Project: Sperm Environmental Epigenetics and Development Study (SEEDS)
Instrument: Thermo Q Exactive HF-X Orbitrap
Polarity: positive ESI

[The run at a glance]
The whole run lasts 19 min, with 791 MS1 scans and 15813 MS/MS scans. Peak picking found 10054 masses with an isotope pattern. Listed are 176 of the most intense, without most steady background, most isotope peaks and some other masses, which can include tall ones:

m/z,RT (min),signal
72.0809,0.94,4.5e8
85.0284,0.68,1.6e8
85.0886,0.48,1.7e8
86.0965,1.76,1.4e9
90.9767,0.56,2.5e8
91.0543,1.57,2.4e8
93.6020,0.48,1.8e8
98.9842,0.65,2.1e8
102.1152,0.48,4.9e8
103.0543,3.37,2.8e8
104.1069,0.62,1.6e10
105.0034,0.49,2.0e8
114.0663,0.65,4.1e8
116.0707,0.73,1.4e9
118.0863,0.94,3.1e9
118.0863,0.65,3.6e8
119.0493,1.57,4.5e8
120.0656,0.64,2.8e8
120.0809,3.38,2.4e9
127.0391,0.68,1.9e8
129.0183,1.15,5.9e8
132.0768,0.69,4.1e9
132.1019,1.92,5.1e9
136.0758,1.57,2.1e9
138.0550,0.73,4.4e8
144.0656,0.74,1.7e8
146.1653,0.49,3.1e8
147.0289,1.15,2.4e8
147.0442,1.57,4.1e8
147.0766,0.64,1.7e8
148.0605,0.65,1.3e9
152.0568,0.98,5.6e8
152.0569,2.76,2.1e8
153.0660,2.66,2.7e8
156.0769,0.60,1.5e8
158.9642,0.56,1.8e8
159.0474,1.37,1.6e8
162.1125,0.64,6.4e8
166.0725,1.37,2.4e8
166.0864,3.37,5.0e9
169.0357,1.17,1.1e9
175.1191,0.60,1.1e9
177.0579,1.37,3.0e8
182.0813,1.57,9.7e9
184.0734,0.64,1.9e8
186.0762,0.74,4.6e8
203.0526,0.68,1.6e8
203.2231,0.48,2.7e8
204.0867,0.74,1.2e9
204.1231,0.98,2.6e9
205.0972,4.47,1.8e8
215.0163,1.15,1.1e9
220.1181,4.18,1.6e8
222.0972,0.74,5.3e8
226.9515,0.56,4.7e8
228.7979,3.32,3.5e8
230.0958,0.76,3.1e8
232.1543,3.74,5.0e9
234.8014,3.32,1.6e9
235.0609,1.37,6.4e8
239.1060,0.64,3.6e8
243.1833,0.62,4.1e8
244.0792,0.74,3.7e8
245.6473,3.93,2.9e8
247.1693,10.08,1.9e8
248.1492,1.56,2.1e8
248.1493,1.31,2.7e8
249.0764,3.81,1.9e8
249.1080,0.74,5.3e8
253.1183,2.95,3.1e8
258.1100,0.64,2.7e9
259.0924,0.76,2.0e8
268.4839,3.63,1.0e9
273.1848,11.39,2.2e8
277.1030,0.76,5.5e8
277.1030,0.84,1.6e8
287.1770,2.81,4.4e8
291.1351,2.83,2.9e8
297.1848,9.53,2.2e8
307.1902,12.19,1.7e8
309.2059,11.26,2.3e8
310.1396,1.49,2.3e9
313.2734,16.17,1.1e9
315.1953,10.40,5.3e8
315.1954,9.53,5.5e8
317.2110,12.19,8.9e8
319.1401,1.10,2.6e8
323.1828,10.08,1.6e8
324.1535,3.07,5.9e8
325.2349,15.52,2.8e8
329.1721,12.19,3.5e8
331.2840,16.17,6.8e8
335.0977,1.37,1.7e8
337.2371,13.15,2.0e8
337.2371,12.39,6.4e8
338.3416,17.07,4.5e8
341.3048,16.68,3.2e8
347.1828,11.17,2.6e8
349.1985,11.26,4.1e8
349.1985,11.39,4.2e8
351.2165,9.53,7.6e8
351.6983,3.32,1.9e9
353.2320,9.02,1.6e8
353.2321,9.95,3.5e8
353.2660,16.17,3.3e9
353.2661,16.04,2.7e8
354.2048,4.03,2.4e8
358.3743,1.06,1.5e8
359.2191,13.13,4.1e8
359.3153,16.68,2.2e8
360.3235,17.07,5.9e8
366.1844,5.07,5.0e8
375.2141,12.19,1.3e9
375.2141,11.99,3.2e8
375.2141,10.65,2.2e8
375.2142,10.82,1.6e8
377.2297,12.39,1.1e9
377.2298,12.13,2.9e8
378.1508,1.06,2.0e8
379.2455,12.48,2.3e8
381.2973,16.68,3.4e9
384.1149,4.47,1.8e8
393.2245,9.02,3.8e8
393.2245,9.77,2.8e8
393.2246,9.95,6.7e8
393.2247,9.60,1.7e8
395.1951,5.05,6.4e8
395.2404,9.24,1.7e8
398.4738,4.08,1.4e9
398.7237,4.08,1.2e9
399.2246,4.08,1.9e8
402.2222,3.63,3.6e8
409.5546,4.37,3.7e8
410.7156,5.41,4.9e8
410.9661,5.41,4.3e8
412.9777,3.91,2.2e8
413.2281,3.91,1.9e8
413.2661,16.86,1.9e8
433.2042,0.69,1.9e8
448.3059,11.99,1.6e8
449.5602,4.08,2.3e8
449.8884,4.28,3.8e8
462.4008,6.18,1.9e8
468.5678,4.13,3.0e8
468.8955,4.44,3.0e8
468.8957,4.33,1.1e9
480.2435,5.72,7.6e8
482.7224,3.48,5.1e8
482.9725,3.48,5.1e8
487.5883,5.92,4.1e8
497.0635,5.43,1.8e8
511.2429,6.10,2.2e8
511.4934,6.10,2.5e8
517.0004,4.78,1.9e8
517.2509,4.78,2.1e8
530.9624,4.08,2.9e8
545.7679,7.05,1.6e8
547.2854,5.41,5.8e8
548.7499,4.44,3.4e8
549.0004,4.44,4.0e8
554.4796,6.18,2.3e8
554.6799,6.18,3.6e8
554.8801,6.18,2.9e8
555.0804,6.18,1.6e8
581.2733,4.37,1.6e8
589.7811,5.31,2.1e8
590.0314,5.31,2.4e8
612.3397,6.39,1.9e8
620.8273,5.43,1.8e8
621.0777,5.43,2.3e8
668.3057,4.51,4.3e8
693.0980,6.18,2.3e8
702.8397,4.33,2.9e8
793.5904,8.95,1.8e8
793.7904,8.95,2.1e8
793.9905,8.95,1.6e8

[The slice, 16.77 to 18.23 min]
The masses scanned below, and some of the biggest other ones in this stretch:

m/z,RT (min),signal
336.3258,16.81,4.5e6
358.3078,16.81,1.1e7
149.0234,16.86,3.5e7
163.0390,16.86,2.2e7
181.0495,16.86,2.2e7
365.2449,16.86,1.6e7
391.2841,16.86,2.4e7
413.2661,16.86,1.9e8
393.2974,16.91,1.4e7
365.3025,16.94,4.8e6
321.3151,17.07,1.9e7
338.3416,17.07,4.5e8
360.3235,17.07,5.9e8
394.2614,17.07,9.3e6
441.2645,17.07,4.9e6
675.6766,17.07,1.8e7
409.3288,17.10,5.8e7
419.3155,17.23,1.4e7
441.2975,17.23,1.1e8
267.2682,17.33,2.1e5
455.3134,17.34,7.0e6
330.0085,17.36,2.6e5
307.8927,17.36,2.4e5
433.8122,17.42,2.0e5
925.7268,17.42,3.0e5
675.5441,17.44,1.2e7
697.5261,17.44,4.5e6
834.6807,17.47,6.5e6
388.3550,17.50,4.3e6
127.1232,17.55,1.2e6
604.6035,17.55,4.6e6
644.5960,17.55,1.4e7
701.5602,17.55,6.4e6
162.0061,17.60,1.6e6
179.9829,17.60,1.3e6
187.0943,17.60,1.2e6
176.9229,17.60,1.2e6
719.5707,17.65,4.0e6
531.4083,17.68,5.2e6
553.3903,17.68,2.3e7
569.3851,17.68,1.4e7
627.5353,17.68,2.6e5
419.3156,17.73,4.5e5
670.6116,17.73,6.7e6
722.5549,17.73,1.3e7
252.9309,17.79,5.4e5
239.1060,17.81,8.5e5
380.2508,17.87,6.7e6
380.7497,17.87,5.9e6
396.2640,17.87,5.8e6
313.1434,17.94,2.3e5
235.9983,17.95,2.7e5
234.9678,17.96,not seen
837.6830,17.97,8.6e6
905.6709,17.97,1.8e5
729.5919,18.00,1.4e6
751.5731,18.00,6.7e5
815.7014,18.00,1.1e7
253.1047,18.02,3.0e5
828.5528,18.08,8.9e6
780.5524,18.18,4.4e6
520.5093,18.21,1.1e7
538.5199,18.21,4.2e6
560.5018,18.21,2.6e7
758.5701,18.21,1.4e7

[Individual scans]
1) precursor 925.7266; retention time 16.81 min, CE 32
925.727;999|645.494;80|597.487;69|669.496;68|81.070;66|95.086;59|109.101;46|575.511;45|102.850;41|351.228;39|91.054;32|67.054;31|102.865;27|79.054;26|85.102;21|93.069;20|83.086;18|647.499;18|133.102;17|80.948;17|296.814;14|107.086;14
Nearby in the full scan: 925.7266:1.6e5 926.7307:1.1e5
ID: Ion formula C59H98NaO6+; adduct and structure open. Confidence 0.94. Likely class: Glycerolipids.
Peak assignments: 67.054 = C5H7+; 79.054 = C6H7+; 81.070 = C6H9+; 83.086 = C6H11+; 85.102 = C6H13+; 91.054 = C7H7+; 93.069 = C7H9+; 95.086 = C7H11+; 107.086 = C8H11+; 109.101 = C8H13+; 133.102 = C10H13+; 925.727 = C59H98NaO6+ (precursor)

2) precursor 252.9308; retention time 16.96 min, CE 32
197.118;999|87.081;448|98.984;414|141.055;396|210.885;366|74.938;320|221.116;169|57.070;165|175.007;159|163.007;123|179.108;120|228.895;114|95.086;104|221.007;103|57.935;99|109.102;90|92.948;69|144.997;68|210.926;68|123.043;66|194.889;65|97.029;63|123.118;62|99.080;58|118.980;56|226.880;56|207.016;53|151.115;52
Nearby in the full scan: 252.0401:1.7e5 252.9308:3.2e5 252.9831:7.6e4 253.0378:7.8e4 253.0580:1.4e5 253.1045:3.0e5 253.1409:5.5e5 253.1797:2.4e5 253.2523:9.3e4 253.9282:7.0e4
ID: Mass differences fit C3H6 to 210.885. The spectrum may be mixed.

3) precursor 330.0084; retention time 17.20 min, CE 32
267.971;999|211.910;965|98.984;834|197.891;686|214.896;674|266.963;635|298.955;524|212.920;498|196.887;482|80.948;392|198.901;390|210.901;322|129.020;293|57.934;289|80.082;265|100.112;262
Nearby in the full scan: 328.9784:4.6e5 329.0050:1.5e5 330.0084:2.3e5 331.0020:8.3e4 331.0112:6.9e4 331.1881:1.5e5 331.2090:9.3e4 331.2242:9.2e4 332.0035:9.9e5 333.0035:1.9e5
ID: Reads as inorganic or metal-containing ion. Confidence 0.80.

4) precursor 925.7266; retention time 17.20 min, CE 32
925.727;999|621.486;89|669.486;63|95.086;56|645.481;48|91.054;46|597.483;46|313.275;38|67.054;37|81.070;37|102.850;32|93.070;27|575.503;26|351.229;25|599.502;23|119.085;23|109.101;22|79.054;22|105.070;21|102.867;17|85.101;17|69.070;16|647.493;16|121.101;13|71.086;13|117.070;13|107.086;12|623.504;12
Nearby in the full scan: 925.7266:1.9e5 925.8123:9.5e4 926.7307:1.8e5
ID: C59H98NaO6+; most likely C59H98O6 as [M+Na]+. No structure assigned. Confidence 0.89. Likely class: Glycerolipids.
Peak assignments: 67.054 = C5H7+; 69.070 = C5H9+; 71.086 = C5H11+; 79.054 = C6H7+; 81.070 = C6H9+; 85.101 = C6H13+; 91.054 = C7H7+; 93.070 = C7H9+; 95.086 = C7H11+; 105.070 = C8H9+; 107.086 = C8H11+; 109.101 = C8H13+; 117.070 = C9H9+; 119.085 = C9H11+; 121.101 = C9H13+; 313.275 = C19H37O3+; 351.229 = C22H32NaO2+; 599.502 = C37H68NaO4+; 621.486 = C39H66NaO4+; 669.486 = C43H66NaO4+; 925.727 = C59H98NaO6+ (precursor)

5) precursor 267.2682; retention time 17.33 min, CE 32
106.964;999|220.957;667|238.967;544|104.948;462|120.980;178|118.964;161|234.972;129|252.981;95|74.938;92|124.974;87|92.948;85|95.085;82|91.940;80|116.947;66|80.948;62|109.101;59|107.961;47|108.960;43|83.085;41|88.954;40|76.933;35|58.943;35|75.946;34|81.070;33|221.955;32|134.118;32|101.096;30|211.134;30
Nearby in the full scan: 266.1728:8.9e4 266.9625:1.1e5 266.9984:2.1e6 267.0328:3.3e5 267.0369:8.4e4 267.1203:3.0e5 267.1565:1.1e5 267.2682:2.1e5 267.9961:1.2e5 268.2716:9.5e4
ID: Tentative composition C18H35O+. Some main peaks are unassigned, so the spectrum may be mixed. The spectrum may be mixed.

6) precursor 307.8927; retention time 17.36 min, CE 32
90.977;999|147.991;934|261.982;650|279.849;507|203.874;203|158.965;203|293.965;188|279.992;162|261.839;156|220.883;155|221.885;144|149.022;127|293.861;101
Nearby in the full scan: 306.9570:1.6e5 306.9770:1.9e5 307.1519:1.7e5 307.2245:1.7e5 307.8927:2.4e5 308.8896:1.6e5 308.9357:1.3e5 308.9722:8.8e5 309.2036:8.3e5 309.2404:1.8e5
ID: Reads as inorganic or metal-containing ion. Confidence 0.80. The spectrum may be mixed.

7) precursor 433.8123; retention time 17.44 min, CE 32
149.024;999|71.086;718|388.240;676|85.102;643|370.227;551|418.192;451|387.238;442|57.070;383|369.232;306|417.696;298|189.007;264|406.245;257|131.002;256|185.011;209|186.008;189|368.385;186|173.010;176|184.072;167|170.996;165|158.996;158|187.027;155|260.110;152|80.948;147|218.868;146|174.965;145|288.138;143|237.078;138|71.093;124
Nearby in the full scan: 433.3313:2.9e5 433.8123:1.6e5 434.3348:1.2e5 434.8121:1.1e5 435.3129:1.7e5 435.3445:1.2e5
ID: Small ions: 85.102 C6H13+, 71.086 C5H11+, 57.070 C4H9+. The spectrum may be mixed.

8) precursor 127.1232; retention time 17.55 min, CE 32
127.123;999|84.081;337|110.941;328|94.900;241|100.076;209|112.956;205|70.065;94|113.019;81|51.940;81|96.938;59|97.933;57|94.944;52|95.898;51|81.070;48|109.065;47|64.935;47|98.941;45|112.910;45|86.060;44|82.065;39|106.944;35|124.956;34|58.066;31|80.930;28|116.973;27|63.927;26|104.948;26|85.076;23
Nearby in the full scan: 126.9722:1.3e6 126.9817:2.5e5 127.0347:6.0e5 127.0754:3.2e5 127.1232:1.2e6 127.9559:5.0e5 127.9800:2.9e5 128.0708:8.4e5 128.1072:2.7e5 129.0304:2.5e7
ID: Ion formula C7H15N2+; adduct and structure open. Another ion of the same compound would help confirm this. The spectrum may be mixed.

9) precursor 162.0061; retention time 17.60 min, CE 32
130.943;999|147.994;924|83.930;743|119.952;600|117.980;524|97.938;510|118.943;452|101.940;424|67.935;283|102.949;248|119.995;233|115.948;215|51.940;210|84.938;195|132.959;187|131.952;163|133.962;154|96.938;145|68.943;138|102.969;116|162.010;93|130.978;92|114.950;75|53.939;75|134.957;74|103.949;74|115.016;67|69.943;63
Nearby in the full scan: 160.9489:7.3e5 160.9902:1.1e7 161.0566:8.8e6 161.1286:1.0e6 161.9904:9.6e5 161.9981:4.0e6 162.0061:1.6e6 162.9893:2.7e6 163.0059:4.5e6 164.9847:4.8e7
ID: Reads as inorganic or metal-containing ion. Confidence 0.80. The spectrum may be mixed.

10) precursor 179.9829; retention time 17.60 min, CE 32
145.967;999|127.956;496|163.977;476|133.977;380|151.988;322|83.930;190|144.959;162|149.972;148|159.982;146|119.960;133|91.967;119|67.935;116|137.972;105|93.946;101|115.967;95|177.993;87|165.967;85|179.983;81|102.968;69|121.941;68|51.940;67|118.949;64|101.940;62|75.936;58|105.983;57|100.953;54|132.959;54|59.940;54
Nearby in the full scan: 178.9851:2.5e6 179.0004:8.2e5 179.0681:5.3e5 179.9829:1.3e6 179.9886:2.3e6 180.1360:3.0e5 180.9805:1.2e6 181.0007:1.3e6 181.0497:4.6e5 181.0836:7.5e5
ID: Reads as inorganic or metal-containing ion. Confidence 0.80. The spectrum may be mixed.

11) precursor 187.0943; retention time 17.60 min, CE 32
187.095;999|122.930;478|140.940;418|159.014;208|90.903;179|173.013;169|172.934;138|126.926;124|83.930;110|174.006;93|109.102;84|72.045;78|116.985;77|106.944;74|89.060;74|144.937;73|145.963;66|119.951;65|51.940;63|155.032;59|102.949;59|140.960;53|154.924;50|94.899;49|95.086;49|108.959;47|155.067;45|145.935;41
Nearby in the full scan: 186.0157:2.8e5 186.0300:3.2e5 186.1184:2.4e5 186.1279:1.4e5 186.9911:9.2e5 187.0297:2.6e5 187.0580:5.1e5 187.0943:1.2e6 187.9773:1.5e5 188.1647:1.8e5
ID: Small ions: 89.060 C4H9O2+. Often a marker: 89.060 (polyethylene glycol unit); isomers are possible. The spectrum may be mixed.

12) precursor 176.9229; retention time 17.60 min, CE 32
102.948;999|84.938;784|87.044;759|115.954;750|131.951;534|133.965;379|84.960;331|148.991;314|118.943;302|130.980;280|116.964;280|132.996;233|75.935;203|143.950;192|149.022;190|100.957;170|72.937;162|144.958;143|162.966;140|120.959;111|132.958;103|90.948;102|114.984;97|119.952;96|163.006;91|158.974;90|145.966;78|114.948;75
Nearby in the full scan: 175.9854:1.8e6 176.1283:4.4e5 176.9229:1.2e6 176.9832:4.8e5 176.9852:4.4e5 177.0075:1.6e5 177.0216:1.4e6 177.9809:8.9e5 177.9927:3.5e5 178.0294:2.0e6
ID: Reads as inorganic or metal-containing ion. Confidence 0.80. The spectrum may be mixed.

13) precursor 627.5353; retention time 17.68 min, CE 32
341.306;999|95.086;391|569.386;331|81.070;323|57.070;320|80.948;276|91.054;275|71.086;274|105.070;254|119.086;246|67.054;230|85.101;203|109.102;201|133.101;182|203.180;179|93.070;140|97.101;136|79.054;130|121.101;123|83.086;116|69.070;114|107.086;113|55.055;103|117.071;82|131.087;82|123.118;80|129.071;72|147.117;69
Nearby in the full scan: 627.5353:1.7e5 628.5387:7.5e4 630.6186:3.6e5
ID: Small ions: 147.117 C11H15+, 133.101 C10H13+, 121.101 C9H13+, 119.086 C9H11+, 117.071 C9H9+, 109.102 C8H13+, 107.086 C8H11+, 105.070 C8H9+, 97.101 C7H13+, 95.086 C7H11+, 93.070 C7H9+, 91.054 C7H7+, 85.101 C6H13+, 83.086 C6H11+, 81.070 C6H9+, 79.054 C6H7+, 71.086 C5H11+, 69.070 C5H9+, 67.054 C5H7+, 57.070 C4H9+, 55.055 C4H7+. Often a marker: 91.054 (benzyl or tropylium); isomers are possible.

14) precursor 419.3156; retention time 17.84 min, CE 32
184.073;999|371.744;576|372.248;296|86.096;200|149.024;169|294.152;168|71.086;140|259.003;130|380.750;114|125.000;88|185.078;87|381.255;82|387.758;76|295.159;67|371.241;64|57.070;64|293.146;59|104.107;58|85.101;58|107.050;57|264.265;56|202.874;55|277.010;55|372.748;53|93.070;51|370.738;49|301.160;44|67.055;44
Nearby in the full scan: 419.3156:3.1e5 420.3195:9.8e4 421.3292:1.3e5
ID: Small ions: 107.050 C7H7O+, 104.107 C5H14NO+, 93.070 C7H9+, 86.096 C5H12N+, 85.101 C6H13+, 71.086 C5H11+, 57.070 C4H9+.

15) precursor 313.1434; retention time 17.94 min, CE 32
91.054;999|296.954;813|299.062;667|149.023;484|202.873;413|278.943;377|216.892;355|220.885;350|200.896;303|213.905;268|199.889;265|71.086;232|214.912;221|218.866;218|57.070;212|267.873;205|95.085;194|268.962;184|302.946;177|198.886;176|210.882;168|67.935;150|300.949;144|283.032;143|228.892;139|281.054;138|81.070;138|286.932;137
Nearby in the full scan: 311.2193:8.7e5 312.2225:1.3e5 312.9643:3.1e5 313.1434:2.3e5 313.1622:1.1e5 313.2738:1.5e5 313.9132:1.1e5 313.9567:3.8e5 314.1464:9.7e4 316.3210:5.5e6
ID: Small ions: 95.085 C7H11+, 91.054 C7H7+, 81.070 C6H9+, 71.086 C5H11+, 57.070 C4H9+. Often a marker: 91.054 (benzyl or tropylium); isomers are possible. The spectrum may be mixed.

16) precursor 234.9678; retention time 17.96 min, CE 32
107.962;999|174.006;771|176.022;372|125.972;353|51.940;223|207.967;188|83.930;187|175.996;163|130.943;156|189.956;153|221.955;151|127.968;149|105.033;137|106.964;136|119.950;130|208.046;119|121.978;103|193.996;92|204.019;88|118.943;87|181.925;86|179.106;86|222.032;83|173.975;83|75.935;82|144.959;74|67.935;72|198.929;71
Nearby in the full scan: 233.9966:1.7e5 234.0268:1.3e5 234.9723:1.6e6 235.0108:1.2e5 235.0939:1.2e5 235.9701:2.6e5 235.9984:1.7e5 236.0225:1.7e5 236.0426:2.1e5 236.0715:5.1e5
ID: Reads as inorganic or metal-containing ion. Confidence 0.80.

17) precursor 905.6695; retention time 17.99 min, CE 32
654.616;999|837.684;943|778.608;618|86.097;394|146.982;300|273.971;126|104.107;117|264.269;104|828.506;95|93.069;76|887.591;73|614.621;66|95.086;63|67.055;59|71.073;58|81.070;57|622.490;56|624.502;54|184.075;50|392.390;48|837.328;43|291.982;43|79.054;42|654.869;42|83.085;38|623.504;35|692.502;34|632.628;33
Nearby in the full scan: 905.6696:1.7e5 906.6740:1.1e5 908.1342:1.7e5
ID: Small ions: 104.107 C5H14NO+, 95.086 C7H11+, 86.097 C5H12N+, 81.070 C6H9+, 67.055 C5H7+.

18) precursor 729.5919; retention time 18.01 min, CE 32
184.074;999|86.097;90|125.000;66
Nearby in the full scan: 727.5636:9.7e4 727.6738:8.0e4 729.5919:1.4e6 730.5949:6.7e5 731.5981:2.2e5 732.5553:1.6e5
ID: sphingomyelin; SM 36:2;O2; C41H81N2O6P; [M+H]+.
Peak assignments: 86.097 = C5H12N+; 125.000 = C2H6O4P+; 184.074 = C5H15NO4P+

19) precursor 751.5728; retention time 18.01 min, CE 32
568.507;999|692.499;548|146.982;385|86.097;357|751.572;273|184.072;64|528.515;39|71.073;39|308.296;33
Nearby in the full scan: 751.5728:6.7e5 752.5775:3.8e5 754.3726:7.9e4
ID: Comes out with scan 18, and the two masses fit one molecule, C41H81N2O6P, as [M+H]+ there and [M+Na]+ here. That would make the ion C41H81N2NaO6P+.
Peak assignments: 86.097 = C5H12N+; 146.982 = C2H5NaO4P+; 568.507 = C36H67NNaO2+; 692.499 = C38H72NNaO6P+ (C3H9N lost); 751.572 = C41H81N2NaO6P+ (precursor)

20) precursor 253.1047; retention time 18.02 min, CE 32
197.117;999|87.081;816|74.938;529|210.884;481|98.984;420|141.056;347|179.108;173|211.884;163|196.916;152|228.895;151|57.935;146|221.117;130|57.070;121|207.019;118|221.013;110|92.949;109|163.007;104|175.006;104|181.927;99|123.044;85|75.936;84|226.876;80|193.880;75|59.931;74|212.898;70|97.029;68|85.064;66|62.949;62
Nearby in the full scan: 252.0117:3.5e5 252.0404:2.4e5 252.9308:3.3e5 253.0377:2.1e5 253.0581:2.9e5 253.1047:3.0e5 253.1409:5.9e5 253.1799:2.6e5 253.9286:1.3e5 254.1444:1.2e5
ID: Small ions: 97.029 C5H5O2+, 87.081 C5H11O+, 85.064 C5H9O+, 57.070 C4H9+. The spectrum may be mixed.

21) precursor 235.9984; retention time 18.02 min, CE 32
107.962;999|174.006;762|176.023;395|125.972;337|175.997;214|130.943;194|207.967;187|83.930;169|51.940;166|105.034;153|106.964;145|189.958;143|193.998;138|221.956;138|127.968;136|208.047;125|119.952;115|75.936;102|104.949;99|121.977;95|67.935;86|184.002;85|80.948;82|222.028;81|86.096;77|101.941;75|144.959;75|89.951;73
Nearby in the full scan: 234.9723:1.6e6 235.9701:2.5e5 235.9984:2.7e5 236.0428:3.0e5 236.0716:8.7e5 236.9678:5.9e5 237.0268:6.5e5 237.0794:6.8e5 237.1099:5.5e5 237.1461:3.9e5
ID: Reads as inorganic or metal-containing ion. Confidence 0.80. The spectrum may be mixed.

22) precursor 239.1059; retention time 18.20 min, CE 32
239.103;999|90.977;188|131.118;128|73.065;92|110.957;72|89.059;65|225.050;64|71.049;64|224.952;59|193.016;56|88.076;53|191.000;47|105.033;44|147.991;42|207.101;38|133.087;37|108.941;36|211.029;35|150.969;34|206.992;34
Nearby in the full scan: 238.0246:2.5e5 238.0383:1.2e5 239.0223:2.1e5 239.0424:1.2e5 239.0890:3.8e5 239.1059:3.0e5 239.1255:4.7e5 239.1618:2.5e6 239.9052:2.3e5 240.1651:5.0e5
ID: Small ions: 131.118 C6H15N2O+, 89.059 C4H9O2+, 88.076 C4H10NO+, 73.065 C4H9O+, 71.049 C4H7O+. Often a marker: 89.059 (polyethylene glycol unit); isomers are possible. The spectrum may be mixed.

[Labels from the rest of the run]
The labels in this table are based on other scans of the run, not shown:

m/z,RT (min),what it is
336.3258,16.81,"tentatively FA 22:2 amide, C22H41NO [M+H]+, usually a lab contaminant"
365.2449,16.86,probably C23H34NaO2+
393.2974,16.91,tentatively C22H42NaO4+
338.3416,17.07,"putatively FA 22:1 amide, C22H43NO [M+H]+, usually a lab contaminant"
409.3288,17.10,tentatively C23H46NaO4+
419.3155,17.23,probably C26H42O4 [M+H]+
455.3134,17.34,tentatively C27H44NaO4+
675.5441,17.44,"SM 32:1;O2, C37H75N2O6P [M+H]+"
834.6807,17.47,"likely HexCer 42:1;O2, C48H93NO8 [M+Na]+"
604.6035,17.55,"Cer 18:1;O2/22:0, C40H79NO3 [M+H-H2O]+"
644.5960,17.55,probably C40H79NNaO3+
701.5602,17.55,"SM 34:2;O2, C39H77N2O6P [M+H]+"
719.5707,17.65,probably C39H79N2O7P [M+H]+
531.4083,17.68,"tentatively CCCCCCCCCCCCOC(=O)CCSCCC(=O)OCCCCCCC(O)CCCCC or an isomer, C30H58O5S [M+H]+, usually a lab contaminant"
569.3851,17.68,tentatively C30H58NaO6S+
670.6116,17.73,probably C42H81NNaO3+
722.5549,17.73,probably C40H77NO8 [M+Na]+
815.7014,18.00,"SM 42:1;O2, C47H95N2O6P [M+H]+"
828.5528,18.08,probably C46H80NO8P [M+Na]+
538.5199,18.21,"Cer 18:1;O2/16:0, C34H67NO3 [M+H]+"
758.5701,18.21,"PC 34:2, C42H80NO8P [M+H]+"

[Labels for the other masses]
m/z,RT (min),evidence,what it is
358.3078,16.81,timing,"probably [M+Na]+ of the molecule that gives 336.3258 (tentatively FA 22:2 amide), usually a lab contaminant"
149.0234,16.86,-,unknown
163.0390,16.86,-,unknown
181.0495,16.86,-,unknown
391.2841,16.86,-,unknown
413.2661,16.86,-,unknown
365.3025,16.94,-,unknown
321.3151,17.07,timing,"probably [M+H-NH3]+ of the molecule that gives 338.3416 (putatively FA 22:1 amide), usually a lab contaminant"
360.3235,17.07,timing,"probably [M+Na]+ of the molecule that gives 338.3416 (putatively FA 22:1 amide), usually a lab contaminant"
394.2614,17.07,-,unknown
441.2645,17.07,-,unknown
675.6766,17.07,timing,"probably [2M+H]+ of the molecule that gives 338.3416 (putatively FA 22:1 amide), usually a lab contaminant"
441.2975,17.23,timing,probably [M+Na]+ of the molecule that gives 419.3155 (C26H42O4)
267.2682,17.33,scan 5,tentatively C18H35O+ (the spectrum may be mixed)
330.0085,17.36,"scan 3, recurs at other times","probably an inorganic or metal-containing ion (perhaps background, or a peak's tail)"
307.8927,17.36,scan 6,probably an inorganic or metal-containing ion
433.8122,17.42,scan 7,unknown
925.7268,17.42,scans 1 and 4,probably C59H98O6 [M+Na]+
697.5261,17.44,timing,probably [M+Na]+ of the molecule that gives 675.5441 (SM 32:1;O2)
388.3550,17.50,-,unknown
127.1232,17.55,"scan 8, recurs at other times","probably C7H15N2+ (the spectrum may be mixed) (perhaps background, or a peak's tail)"
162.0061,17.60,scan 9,probably an inorganic or metal-containing ion
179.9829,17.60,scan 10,probably an inorganic or metal-containing ion
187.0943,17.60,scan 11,unknown
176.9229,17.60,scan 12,probably an inorganic or metal-containing ion
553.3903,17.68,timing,"probably [M+Na]+ of the molecule that gives 531.4083 (tentatively CCCCCCCCCCCCOC(=O)CCSCCC(=O)OCCCCCCC(O)CCCCC or an isomer), usually a lab contaminant"
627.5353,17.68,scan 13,unknown
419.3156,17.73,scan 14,unknown
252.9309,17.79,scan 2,unknown
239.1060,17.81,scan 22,unknown
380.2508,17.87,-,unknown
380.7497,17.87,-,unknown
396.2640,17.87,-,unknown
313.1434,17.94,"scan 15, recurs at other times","unknown (perhaps background, or a peak's tail)"
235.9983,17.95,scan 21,probably an inorganic or metal-containing ion
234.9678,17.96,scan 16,"probably an inorganic or metal-containing ion (not in the survey scan, so doubtful)"
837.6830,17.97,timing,probably [M+Na]+ of the molecule that gives 815.7014 (SM 42:1;O2)
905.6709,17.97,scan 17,unknown
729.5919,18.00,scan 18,"SM 36:2;O2, C41H81N2O6P [M+H]+"
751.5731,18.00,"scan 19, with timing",probably [M+Na]+ of the molecule that gives 729.5919 (SM 36:2;O2)
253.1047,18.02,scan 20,unknown
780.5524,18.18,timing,probably [M+Na]+ of the molecule that gives 758.5701 (PC 34:2)
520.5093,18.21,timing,probably [M+H-H2O]+ of the molecule that gives 538.5199 (Cer 18:1;O2/16:0)
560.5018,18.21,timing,probably [M+Na]+ of the molecule that gives 538.5199 (Cer 18:1;O2/16:0)

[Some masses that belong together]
- At 16.81 min, 2 masses probably come from one molecule, tentatively FA 22:2 amide (C22H41NO), usually a lab contaminant: 336.3258 [M+H]+ and 358.3078 [M+Na]+.
- At 17.07 min, 4 masses probably come from one molecule, putatively FA 22:1 amide (C22H43NO), usually a lab contaminant: 338.3416 [M+H]+, 360.3235 [M+Na]+, 675.6766 [2M+H]+ and 321.3151 [M+H-NH3]+.
- At 17.23 min, 2 masses probably come from one molecule, C26H42O4: 419.3155 [M+H]+ and 441.2975 [M+Na]+.
- At 17.44 min, 2 masses probably come from one molecule, SM 32:1;O2 (C37H75N2O6P): 675.5441 [M+H]+ and 697.5261 [M+Na]+.
- At 17.68 min, 2 masses probably come from one molecule, tentatively CCCCCCCCCCCCOC(=O)CCSCCC(=O)OCCCCCCC(O)CCCCC or an isomer (C30H58O5S), usually a lab contaminant: 531.4083 [M+H]+ and 553.3903 [M+Na]+.
- At 18.00 min, 2 masses probably come from one molecule, SM 36:2;O2 (C41H81N2O6P): 729.5919 [M+H]+ and 751.5731 [M+Na]+.
- At 18.00 min, 2 masses probably come from one molecule, SM 42:1;O2 (C47H95N2O6P): 815.7014 [M+H]+ and 837.6830 [M+Na]+.
- At 18.21 min, 2 masses probably come from one molecule, PC 34:2 (C42H80NO8P): 758.5701 [M+H]+ and 780.5524 [M+Na]+.
- At 18.21 min, 3 masses probably come from one molecule, Cer 18:1;O2/16:0 (C34H67NO3): 538.5199 [M+H]+, 560.5018 [M+Na]+ and 520.5093 [M+H-H2O]+.